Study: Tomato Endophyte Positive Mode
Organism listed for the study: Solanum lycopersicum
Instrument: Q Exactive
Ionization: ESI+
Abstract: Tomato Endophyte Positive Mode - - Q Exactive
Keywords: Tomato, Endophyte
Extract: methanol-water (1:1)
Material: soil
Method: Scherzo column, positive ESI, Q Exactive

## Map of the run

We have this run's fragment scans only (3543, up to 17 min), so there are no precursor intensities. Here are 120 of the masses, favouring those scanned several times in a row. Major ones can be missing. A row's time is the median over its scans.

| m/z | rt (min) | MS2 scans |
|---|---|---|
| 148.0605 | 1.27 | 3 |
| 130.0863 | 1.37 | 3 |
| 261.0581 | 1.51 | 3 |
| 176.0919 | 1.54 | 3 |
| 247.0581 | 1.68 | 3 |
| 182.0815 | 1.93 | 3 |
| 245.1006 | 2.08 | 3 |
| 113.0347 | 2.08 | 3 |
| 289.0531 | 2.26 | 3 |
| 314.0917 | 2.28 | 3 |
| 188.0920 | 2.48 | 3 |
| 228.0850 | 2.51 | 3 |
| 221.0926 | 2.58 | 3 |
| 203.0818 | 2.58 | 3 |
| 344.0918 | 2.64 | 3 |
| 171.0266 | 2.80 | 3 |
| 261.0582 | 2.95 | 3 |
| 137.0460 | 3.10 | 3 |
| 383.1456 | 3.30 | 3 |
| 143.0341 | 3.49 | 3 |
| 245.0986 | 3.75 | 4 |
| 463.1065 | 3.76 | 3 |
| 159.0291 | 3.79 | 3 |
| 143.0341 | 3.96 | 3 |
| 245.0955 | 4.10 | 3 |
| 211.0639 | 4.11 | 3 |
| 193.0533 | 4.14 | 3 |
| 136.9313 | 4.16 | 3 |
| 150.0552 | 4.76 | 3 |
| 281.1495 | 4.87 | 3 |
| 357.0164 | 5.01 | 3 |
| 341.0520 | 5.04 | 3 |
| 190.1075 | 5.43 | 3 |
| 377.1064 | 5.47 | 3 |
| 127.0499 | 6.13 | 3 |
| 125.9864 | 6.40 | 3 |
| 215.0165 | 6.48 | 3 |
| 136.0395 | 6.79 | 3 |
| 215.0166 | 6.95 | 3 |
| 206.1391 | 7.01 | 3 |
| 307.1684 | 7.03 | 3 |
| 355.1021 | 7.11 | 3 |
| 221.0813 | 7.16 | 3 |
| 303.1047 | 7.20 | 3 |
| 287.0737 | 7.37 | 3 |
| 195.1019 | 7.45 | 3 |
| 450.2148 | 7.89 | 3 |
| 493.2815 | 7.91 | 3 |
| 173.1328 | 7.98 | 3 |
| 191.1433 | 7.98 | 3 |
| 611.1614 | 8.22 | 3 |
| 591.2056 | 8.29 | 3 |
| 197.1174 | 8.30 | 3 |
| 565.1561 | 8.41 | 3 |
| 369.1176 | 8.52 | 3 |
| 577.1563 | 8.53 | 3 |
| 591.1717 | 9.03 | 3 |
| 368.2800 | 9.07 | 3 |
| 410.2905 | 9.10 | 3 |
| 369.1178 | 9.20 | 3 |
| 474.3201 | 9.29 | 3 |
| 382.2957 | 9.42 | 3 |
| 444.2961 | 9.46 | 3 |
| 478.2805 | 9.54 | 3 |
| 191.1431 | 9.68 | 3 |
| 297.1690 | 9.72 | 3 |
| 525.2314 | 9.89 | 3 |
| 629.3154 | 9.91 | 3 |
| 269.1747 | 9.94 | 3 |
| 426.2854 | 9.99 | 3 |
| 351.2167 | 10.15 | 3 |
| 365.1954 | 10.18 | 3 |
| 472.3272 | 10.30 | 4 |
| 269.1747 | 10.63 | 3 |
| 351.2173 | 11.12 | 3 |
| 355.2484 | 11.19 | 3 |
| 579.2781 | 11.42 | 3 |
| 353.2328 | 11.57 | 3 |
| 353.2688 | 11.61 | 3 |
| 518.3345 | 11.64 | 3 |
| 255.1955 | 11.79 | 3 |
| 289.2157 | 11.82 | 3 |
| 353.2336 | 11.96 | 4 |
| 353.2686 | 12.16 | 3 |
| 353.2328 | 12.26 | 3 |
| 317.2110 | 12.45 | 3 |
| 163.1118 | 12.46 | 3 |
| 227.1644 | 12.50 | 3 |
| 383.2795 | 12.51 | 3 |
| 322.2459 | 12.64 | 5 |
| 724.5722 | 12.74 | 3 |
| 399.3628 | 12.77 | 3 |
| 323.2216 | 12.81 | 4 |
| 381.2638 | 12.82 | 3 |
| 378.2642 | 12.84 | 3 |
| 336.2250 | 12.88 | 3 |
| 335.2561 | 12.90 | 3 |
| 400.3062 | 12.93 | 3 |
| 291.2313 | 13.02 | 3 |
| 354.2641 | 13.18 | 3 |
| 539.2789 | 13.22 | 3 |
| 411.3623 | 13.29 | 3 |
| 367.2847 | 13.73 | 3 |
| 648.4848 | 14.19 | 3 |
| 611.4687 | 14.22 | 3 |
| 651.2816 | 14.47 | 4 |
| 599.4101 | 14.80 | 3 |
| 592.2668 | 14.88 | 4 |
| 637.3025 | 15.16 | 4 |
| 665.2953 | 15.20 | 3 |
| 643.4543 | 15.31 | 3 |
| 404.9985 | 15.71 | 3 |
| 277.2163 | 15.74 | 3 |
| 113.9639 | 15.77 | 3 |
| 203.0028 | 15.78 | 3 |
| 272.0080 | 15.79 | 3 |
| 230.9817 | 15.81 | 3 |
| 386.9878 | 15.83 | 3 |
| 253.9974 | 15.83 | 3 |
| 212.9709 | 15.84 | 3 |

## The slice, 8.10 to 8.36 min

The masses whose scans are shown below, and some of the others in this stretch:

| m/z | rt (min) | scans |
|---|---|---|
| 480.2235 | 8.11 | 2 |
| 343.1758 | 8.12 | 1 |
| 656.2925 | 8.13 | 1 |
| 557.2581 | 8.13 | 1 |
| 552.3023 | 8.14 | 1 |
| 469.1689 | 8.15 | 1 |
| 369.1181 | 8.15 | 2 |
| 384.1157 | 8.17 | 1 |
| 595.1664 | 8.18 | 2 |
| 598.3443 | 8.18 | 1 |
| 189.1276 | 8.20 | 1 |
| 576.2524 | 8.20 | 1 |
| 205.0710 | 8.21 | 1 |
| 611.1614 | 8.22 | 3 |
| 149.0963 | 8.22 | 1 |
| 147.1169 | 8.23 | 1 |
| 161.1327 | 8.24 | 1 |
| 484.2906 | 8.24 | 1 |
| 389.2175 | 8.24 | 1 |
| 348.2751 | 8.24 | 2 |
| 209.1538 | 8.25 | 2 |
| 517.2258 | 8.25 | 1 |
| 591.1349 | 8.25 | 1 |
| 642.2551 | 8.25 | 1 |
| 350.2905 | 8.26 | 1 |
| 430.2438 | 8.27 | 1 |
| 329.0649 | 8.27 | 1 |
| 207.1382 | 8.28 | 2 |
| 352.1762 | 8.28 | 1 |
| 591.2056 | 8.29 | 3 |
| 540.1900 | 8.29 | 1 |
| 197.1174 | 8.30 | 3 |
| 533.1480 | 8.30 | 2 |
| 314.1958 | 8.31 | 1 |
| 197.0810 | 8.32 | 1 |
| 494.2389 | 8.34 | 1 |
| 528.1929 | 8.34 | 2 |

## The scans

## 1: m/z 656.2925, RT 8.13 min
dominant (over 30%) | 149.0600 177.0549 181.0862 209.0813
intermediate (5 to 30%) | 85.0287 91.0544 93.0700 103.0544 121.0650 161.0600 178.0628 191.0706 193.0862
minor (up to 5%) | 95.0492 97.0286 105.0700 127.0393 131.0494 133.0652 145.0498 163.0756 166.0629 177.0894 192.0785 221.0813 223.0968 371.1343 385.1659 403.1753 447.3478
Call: Likely formula C31H42O14 ([M+NH4]+, ion C31H46NO14+).
Annotated peaks: 85.0287 = C4H5O2+; 91.0544 = C7H7+; 93.0700 = C7H9+; 97.0286 = C5H5O2+; 103.0544 = C8H7+; 121.0650 = C8H9O+; 149.0600 = C9H9O2+; 161.0600 = C10H9O2+; 177.0549 = C10H9O3+; 178.0628 = C10H10O3+•; 181.0862 = C10H13O3+; 191.0706 = C11H11O3+; 193.0862 = C11H13O3+; 209.0813 = C11H13O4+

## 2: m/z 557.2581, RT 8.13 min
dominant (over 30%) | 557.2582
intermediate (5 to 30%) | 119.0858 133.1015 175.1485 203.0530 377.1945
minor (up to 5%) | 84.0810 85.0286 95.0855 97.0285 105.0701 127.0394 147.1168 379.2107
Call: Likely formula C25H42O12 ([M+Na]+, ion C25H42NaO12+).
Annotated peaks: 85.0286 = C4H5O2+; 105.0701 = C8H9+; 119.0858 = C9H11+; 133.1015 = C10H13+; 147.1168 = C11H15+; 175.1485 = C13H19+; 203.0530 = C6H12NaO6+; 377.1945 = C19H30NaO6+; 557.2582 = precursor
Structure candidates for C25H42O12 [M+Na]+, most likely first: 0.47 CC1=C(C=CC(C)OC2OC(CO)C(O)C(O)C2O)C(C)(C)CC(OC2OC(CO)C(O)C(O)C2O)C1; 0.53 other

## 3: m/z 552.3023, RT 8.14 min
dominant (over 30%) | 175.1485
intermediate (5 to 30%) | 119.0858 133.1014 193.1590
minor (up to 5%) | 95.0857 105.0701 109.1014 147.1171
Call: Appears at about the same time as scan 2, and the two masses fit one molecule, C25H42O12, as [M+Na]+ there and [M+NH4]+ here. The ion is then C25H46NO12+.
Annotated peaks: 119.0858 = C9H11+; 133.1014 = C10H13+; 175.1485 = C13H19+; 193.1590 = C13H21O+
Structure candidates for C25H42O12 [M+NH4]+, most likely first: 0.23 CC1=C(C=CC(C)OC2OC(CO)C(O)C(O)C2O)C(C)(C)CC(OC2OC(CO)C(O)C(O)C2O)C1; 0.06 3-hydroxy-beta-ionol 3-[glucosyl-(1->6)-glucoside], CC1=C(C=CC(C)O)C(C)(C)CC(OC2OC(COC3OC(CO)C(O)C(O)C3O)C(O)C(O)C2O)C1; 0.71 other

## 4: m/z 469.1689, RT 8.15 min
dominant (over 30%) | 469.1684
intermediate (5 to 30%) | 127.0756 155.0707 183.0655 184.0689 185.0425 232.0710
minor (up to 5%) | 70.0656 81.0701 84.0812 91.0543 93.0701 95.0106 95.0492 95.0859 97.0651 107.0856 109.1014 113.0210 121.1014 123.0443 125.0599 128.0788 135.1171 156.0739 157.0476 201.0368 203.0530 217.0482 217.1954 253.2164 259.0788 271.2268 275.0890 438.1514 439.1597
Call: Likely formula C20H30O11 ([M+Na]+, ion C20H30NaO11+).
Annotated peaks: 81.0701 = C6H9+; 91.0543 = C7H7+; 93.0701 = C7H9+; 95.0106 = C3H4NaO2+; 95.0492 = C6H7O+; 95.0859 = C7H11+; 97.0651 = C6H9O+; 107.0856 = C8H11+; 109.1014 = C8H13+; 113.0210 = C3H6NaO3+; 121.1014 = C9H13+; 123.0443 = C7H7O2+; 125.0599 = C7H9O2+; 127.0756 = C7H11O2+; 135.1171 = C10H15+; 155.0707 = C8H11O3+; 157.0476 = C5H10NaO4+; 183.0655 = C9H11O4+; 185.0425 = C6H10NaO5+; 201.0368 = C6H10NaO6+; 203.0530 = C6H12NaO6+; 217.0482 = C10H10NaO4+; 217.1954 = C16H25+; 232.0710 = C11H13NaO4+•; 253.2164 = C16H29O2+; 259.0788 = C9H16NaO7+; 275.0890 = C13H16NaO5+; 438.1514 = C19H27NaO10+•; 439.1597 = C19H28NaO10+; 469.1684 = precursor
Structure candidates for C20H30O11 [M+Na]+, most likely first: 0.49 COc1cc(C=CCO)cc(OC)c1OC(CO)COC1OC(CO)C(O)C(O)C1O; 0.51 other

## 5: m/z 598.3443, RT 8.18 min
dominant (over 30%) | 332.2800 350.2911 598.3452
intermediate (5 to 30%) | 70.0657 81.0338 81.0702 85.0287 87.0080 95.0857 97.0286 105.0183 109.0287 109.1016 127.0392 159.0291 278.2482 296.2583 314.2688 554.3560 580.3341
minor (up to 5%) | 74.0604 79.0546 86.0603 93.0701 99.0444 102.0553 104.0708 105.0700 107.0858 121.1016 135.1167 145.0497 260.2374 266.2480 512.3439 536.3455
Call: Composition C27H52NO13+; not identified further.
Annotated peaks: 70.0657 = C4H8N+; 74.0604 = C3H8NO+; 79.0546 = C6H7+; 81.0338 = C5H5O+; 81.0702 = C6H9+; 85.0287 = C4H5O2+; 86.0603 = C4H8NO+; 87.0080 = C3H3O3+; 93.0701 = C7H9+; 95.0857 = C7H11+; 97.0286 = C5H5O2+; 99.0444 = C5H7O2+; 102.0553 = C4H8NO2+; 104.0708 = C4H10NO2+; 105.0183 = C3H5O4+; 105.0700 = C8H9+; 107.0858 = C8H11+; 109.0287 = C6H5O2+; 109.1016 = C8H13+; 121.1016 = C9H13+; 127.0392 = C6H7O3+; 135.1167 = C10H15+; 145.0497 = C6H9O4+; 159.0291 = C6H7O5+; 260.2374 = C18H30N+; 266.2480 = C17H32NO+; 278.2482 = C18H32NO+; 296.2583 = C18H34NO2+; 314.2688 = C18H36NO3+; 332.2800 = C18H38NO4+; 350.2911 = C18H40NO5+; 512.3439 = C24H50NO10+; 536.3455 = C26H50NO10+; 554.3560 = C26H52NO11+; 580.3341 = C27H50NO12+; 598.3452 = precursor

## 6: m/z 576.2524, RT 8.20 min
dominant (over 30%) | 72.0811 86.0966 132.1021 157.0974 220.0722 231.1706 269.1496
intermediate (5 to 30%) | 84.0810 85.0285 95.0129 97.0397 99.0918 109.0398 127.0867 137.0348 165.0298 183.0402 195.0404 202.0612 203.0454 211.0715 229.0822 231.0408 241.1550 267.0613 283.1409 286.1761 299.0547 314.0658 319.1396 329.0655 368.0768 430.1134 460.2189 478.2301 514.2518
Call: Fragments with one fitting formula: 157.0974 C7H13N2O2+, 132.1021 C6H14NO2+, 127.0867 C6H11N2O+, 109.0398 C5H5N2O+, 99.0918 C5H11N2+, 97.0397 C4H5N2O+, 95.0129 C5H3O2+, 86.0966 C5H12N+, 85.0285 C4H5O2+, 84.0810 C5H10N+, 72.0811 C4H10N+. No formula scored well. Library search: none.

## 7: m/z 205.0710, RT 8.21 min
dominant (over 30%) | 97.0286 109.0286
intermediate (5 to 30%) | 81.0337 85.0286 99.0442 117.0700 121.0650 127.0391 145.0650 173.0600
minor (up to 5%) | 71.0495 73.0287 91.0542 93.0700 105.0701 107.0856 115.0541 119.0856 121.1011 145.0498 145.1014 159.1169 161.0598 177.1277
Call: Composition C8H13O6+; not identified further.
Annotated peaks: 81.0337 = C5H5O+; 85.0286 = C4H5O2+; 97.0286 = C5H5O2+; 99.0442 = C5H7O2+; 109.0286 = C6H5O2+; 127.0391 = C6H7O3+
Structure candidates, most likely first: 0.07 CC(=O)OC(CO)C(O)C(O)C(O)C=O as [M+H-H2O]+; 0.07 CC(=O)OC1C(O)C2COC(O2)C1O as [M+H]+; 0.07 CC(=O)OC1C2OCC(O2)C(O)C1O as [M+H]+; 0.07 (2,4,5,6-tetrahydroxy-1-oxohexan-3-yl) acetate, CC(=O)OC(C(O)C=O)C(O)C(O)CO as [M+H-H2O]+; 0.06 CC(=O)OCC1OC(O)(CO)C(O)C1O as [M+H-H2O]+; 0.66 other

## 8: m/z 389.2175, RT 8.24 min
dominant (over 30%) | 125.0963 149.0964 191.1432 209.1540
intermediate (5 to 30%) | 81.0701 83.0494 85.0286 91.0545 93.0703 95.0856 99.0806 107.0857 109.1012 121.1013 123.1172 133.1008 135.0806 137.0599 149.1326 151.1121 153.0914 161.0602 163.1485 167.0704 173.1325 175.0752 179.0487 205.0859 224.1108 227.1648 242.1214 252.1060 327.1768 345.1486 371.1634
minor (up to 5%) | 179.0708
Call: Likely formula C19H32O8 ([M+H]+, ion C19H33O8+). Class: Fatty Acyls.
Annotated peaks: 81.0701 = C6H9+; 83.0494 = C5H7O+; 85.0286 = C4H5O2+; 91.0545 = C7H7+; 93.0703 = C7H9+; 95.0856 = C7H11+; 99.0806 = C6H11O+; 107.0857 = C8H11+; 109.1012 = C8H13+; 121.1013 = C9H13+; 123.1172 = C9H15+; 125.0963 = C8H13O+; 133.1008 = C10H13+; 135.0806 = C9H11O+; 137.0599 = C8H9O2+; 149.0964 = C10H13O+; 149.1326 = C11H17+; 151.1121 = C10H15O+; 153.0914 = C9H13O2+; 161.0602 = C10H9O2+; 163.1485 = C12H19+; 167.0704 = C9H11O3+; 173.1325 = C13H17+; 175.0752 = C11H11O2+; 179.0487 = C13H7O+; 179.0708 = C10H11O3+; 191.1432 = C13H19O+; 205.0859 = C12H13O3+; 209.1540 = C13H21O2+; 227.1648 = C13H23O3+

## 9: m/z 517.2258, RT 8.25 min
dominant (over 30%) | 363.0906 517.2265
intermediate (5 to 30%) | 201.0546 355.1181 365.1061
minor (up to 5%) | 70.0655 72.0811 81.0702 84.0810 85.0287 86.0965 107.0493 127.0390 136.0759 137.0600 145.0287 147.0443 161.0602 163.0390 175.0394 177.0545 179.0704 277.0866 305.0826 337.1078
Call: Tentative composition C22H38NaO12+.
Annotated peaks: 107.0493 = C7H7O+; 137.0600 = C8H9O2+; 163.0390 = C9H7O3+; 177.0545 = C10H9O3+; 201.0546 = C12H9O3+; 363.0906 = C12H20NaO11+; 365.1061 = C12H22NaO11+; 517.2265 = precursor

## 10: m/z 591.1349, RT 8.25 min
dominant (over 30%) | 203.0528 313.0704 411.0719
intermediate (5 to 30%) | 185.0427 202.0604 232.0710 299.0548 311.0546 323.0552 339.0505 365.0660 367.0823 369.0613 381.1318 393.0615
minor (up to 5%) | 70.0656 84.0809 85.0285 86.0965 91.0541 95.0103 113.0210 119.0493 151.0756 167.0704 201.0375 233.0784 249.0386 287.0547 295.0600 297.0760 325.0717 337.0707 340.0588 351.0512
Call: Tentative composition C27H27O15+.
Annotated peaks: 119.0493 = C8H7O+; 299.0548 = C16H11O6+; 311.0546 = C17H11O6+; 313.0704 = C17H13O6+; 323.0552 = C18H11O6+; 339.0505 = C18H11O7+; 365.0660 = C20H13O7+; 367.0823 = C20H15O7+; 369.0613 = C19H13O8+; 381.1318 = C22H21O6+; 393.0615 = C21H13O8+; 411.0719 = C21H15O9+

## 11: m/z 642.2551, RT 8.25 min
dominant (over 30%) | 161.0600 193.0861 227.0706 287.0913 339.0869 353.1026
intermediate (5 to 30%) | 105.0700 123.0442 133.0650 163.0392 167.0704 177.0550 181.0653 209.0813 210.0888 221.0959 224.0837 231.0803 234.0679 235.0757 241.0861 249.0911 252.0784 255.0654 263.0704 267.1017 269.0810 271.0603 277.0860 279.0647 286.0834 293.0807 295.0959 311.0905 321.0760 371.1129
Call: Likely formula C33H36O12 ([M+NH4]+, ion C33H40NO12+).
Annotated peaks: 105.0700 = C8H9+; 123.0442 = C7H7O2+; 133.0650 = C9H9O+; 161.0600 = C10H9O2+; 163.0392 = C9H7O3+; 167.0704 = C9H11O3+; 177.0550 = C10H9O3+; 181.0653 = C13H9O+; 193.0861 = C11H13O3+; 209.0813 = C11H13O4+; 221.0959 = C16H13O+; 227.0706 = C14H11O3+; 231.0803 = C17H11O+; 234.0679 = C16H10O2+•; 235.0757 = C16H11O2+; 241.0861 = C15H13O3+; 249.0911 = C17H13O2+; 252.0784 = C16H12O3+•; 255.0654 = C15H11O4+; 263.0704 = C17H11O3+; 267.1017 = C17H15O3+; 269.0810 = C16H13O4+; 271.0603 = C15H11O5+; 277.0860 = C18H13O3+; 279.0647 = C17H11O4+; 286.0834 = C16H14O5+•; 287.0913 = C16H15O5+; 293.0807 = C18H13O4+; 295.0959 = C18H15O4+; 311.0905 = C18H15O5+; 321.0760 = C19H13O5+; 339.0869 = C19H15O6+; 353.1026 = C20H17O6+; 371.1129 = C20H19O7+

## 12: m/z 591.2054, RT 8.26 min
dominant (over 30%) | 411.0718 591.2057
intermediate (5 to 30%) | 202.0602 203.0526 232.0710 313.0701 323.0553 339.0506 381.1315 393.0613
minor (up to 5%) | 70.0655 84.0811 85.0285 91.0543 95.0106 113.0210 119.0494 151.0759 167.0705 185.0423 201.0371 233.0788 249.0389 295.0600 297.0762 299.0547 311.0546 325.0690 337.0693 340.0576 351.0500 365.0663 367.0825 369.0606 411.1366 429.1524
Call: Tentative composition C27H36NaO13+. A better scan would help confirm this.
Annotated peaks: 91.0543 = C7H7+; 95.0106 = C3H4NaO2+; 113.0210 = C3H6NaO3+; 119.0494 = C8H7O+; 185.0423 = C6H10NaO5+; 201.0371 = C6H10NaO6+; 202.0602 = C10H11NaO3+•; 203.0526 = C6H12NaO6+; 232.0710 = C11H13NaO4+•; 233.0788 = C11H14NaO4+; 299.0547 = C16H11O6+; 323.0553 = C18H11O6+; 337.0693 = C17H14NaO6+; 381.1315 = C20H22NaO6+; 591.2057 = precursor

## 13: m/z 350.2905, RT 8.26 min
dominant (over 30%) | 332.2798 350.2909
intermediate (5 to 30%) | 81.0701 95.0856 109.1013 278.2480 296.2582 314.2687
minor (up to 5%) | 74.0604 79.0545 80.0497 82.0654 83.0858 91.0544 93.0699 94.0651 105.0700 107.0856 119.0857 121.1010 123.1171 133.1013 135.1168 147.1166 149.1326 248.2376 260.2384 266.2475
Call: Likely formula C18H39NO5 ([M+H]+, ion C18H40NO5+).
Annotated peaks: 74.0604 = C3H8NO+; 79.0545 = C6H7+; 81.0701 = C6H9+; 82.0654 = C5H8N+; 83.0858 = C6H11+; 91.0544 = C7H7+; 93.0699 = C7H9+; 95.0856 = C7H11+; 107.0856 = C8H11+; 109.1013 = C8H13+; 119.0857 = C9H11+; 121.1010 = C9H13+; 123.1171 = C9H15+; 133.1013 = C10H13+; 135.1168 = C10H15+; 149.1326 = C11H17+; 248.2376 = C17H30N+; 260.2384 = C18H30N+; 266.2475 = C17H32NO+; 278.2480 = C18H32NO+; 296.2582 = C18H34NO2+; 314.2687 = C18H36NO3+; 332.2798 = C18H38NO4+; 350.2909 = precursor

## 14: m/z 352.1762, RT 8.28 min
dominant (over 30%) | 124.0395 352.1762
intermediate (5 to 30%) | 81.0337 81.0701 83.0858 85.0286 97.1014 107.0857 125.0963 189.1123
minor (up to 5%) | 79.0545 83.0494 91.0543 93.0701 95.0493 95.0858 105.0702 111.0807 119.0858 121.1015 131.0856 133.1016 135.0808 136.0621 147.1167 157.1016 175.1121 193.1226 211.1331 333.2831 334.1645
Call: Formula only (level 4): C18H25NO6, [M+H]+.
Annotated peaks: 79.0545 = C6H7+; 81.0337 = C5H5O+; 81.0701 = C6H9+; 83.0858 = C6H11+; 85.0286 = C4H5O2+; 91.0543 = C7H7+; 93.0701 = C7H9+; 95.0493 = C6H7O+; 97.1014 = C7H13+; 105.0702 = C8H9+; 107.0857 = C8H11+; 119.0858 = C9H11+; 124.0395 = C6H6NO2+; 125.0963 = C8H13O+; 147.1167 = C11H15+; 189.1123 = C9H17O4+; 193.1226 = C12H17O2+; 211.1331 = C12H19O3+; 334.1645 = C18H24NO5+; 352.1762 = precursor

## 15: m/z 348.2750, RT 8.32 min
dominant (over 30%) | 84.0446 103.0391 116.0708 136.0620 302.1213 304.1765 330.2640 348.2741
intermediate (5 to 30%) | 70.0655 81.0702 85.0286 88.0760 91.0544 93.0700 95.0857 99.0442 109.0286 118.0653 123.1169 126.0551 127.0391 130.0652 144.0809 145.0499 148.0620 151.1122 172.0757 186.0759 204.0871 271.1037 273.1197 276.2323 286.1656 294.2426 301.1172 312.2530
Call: Tentative composition C18H38NO5+.
Annotated peaks: 70.0655 = C4H8N+; 81.0702 = C6H9+; 84.0446 = C4H6NO+; 85.0286 = C4H5O2+; 88.0760 = C4H10NO+; 91.0544 = C7H7+; 93.0700 = C7H9+; 95.0857 = C7H11+; 99.0442 = C5H7O2+; 103.0391 = C4H7O3+; 109.0286 = C6H5O2+; 116.0708 = C5H10NO2+; 118.0653 = C8H8N+; 123.1169 = C9H15+; 126.0551 = C6H8NO2+; 127.0391 = C6H7O3+; 130.0652 = C9H8N+; 144.0809 = C10H10N+; 145.0499 = C6H9O4+; 151.1122 = C10H15O+; 276.2323 = C18H30NO+; 294.2426 = C18H32NO2+; 312.2530 = C18H34NO3+; 330.2640 = C18H36NO4+; 348.2741 = precursor

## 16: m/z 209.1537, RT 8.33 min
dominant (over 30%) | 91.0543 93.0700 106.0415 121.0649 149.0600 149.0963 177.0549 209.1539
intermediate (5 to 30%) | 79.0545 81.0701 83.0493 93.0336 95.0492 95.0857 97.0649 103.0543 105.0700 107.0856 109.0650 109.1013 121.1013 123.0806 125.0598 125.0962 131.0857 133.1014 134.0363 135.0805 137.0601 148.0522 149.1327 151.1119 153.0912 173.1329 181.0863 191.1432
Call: Composition C13H21O2+; not identified further. Possibly formed in the source.
Annotated peaks: 79.0545 = C6H7+; 81.0701 = C6H9+; 83.0493 = C5H7O+; 91.0543 = C7H7+; 93.0336 = C6H5O+; 93.0700 = C7H9+; 95.0492 = C6H7O+; 95.0857 = C7H11+; 97.0649 = C6H9O+; 103.0543 = C8H7+; 105.0700 = C8H9+; 106.0415 = C7H6O+•; 107.0856 = C8H11+; 109.0650 = C7H9O+; 109.1013 = C8H13+; 121.0649 = C8H9O+; 121.1013 = C9H13+; 123.0806 = C8H11O+; 125.0598 = C7H9O2+; 125.0962 = C8H13O+; 131.0857 = C10H11+; 133.1014 = C10H13+; 135.0805 = C9H11O+; 137.0601 = C8H9O2+; 149.0963 = C10H13O+; 149.1327 = C11H17+; 151.1119 = C10H15O+; 153.0912 = C9H13O2+; 173.1329 = C13H17+; 191.1432 = C13H19O+; 209.1539 = precursor

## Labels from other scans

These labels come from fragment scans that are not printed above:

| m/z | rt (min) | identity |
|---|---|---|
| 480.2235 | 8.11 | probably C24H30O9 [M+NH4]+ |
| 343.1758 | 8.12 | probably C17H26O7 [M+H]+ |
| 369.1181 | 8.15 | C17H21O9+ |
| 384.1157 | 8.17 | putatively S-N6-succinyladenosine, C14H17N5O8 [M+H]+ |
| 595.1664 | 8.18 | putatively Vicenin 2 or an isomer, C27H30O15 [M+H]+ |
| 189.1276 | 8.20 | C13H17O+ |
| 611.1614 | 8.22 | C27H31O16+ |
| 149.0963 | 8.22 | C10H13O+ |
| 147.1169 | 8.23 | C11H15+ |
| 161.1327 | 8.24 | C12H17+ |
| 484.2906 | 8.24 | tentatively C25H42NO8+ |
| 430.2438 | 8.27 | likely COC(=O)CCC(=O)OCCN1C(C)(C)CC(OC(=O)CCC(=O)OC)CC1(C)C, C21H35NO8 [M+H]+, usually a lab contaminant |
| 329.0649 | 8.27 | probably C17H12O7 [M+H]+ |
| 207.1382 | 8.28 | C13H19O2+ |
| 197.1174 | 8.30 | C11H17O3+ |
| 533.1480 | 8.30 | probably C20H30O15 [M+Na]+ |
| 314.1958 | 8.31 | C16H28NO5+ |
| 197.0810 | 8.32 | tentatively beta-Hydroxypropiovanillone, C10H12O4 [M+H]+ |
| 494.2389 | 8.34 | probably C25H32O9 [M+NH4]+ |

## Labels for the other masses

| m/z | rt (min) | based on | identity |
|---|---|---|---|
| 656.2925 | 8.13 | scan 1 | probably C31H42O14 [M+NH4]+ |
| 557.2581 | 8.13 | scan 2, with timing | probably [M+Na]+ of the molecule that gives 552.3023 (C25H42O12) |
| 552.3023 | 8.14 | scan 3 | probably C25H42O12 [M+NH4]+ |
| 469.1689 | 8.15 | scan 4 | probably C20H30O11 [M+Na]+ |
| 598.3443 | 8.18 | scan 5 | C27H52NO13+ |
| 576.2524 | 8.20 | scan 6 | unknown |
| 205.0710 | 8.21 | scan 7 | C8H13O6+ |
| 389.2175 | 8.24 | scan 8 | probably C19H32O8 [M+H]+ |
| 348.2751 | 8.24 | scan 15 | tentatively C18H38NO5+ |
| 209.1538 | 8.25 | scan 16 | C13H21O2+ |
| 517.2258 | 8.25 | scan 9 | tentatively C22H38NaO12+ |
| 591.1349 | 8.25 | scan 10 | tentatively C27H27O15+ |
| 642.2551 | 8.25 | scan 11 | probably C33H36O12 [M+NH4]+ |
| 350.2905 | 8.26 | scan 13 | probably C18H39NO5 [M+H]+ |
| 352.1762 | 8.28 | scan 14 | probably C18H25NO6 [M+H]+ |
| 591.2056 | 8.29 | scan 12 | tentatively C27H36NaO13+ |
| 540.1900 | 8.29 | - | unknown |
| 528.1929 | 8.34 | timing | probably [M+NH4]+ of the molecule that gives 533.1480 (C20H30O15) |

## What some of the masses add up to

- At 8.14 min, 2 masses probably come from one molecule, C25H42O12: 552.3023 [M+NH4]+ and 557.2581 [M+Na]+.
- At 8.30 min, 2 masses probably come from one molecule, C20H30O15: 533.1480 [M+Na]+ and 528.1929 [M+NH4]+.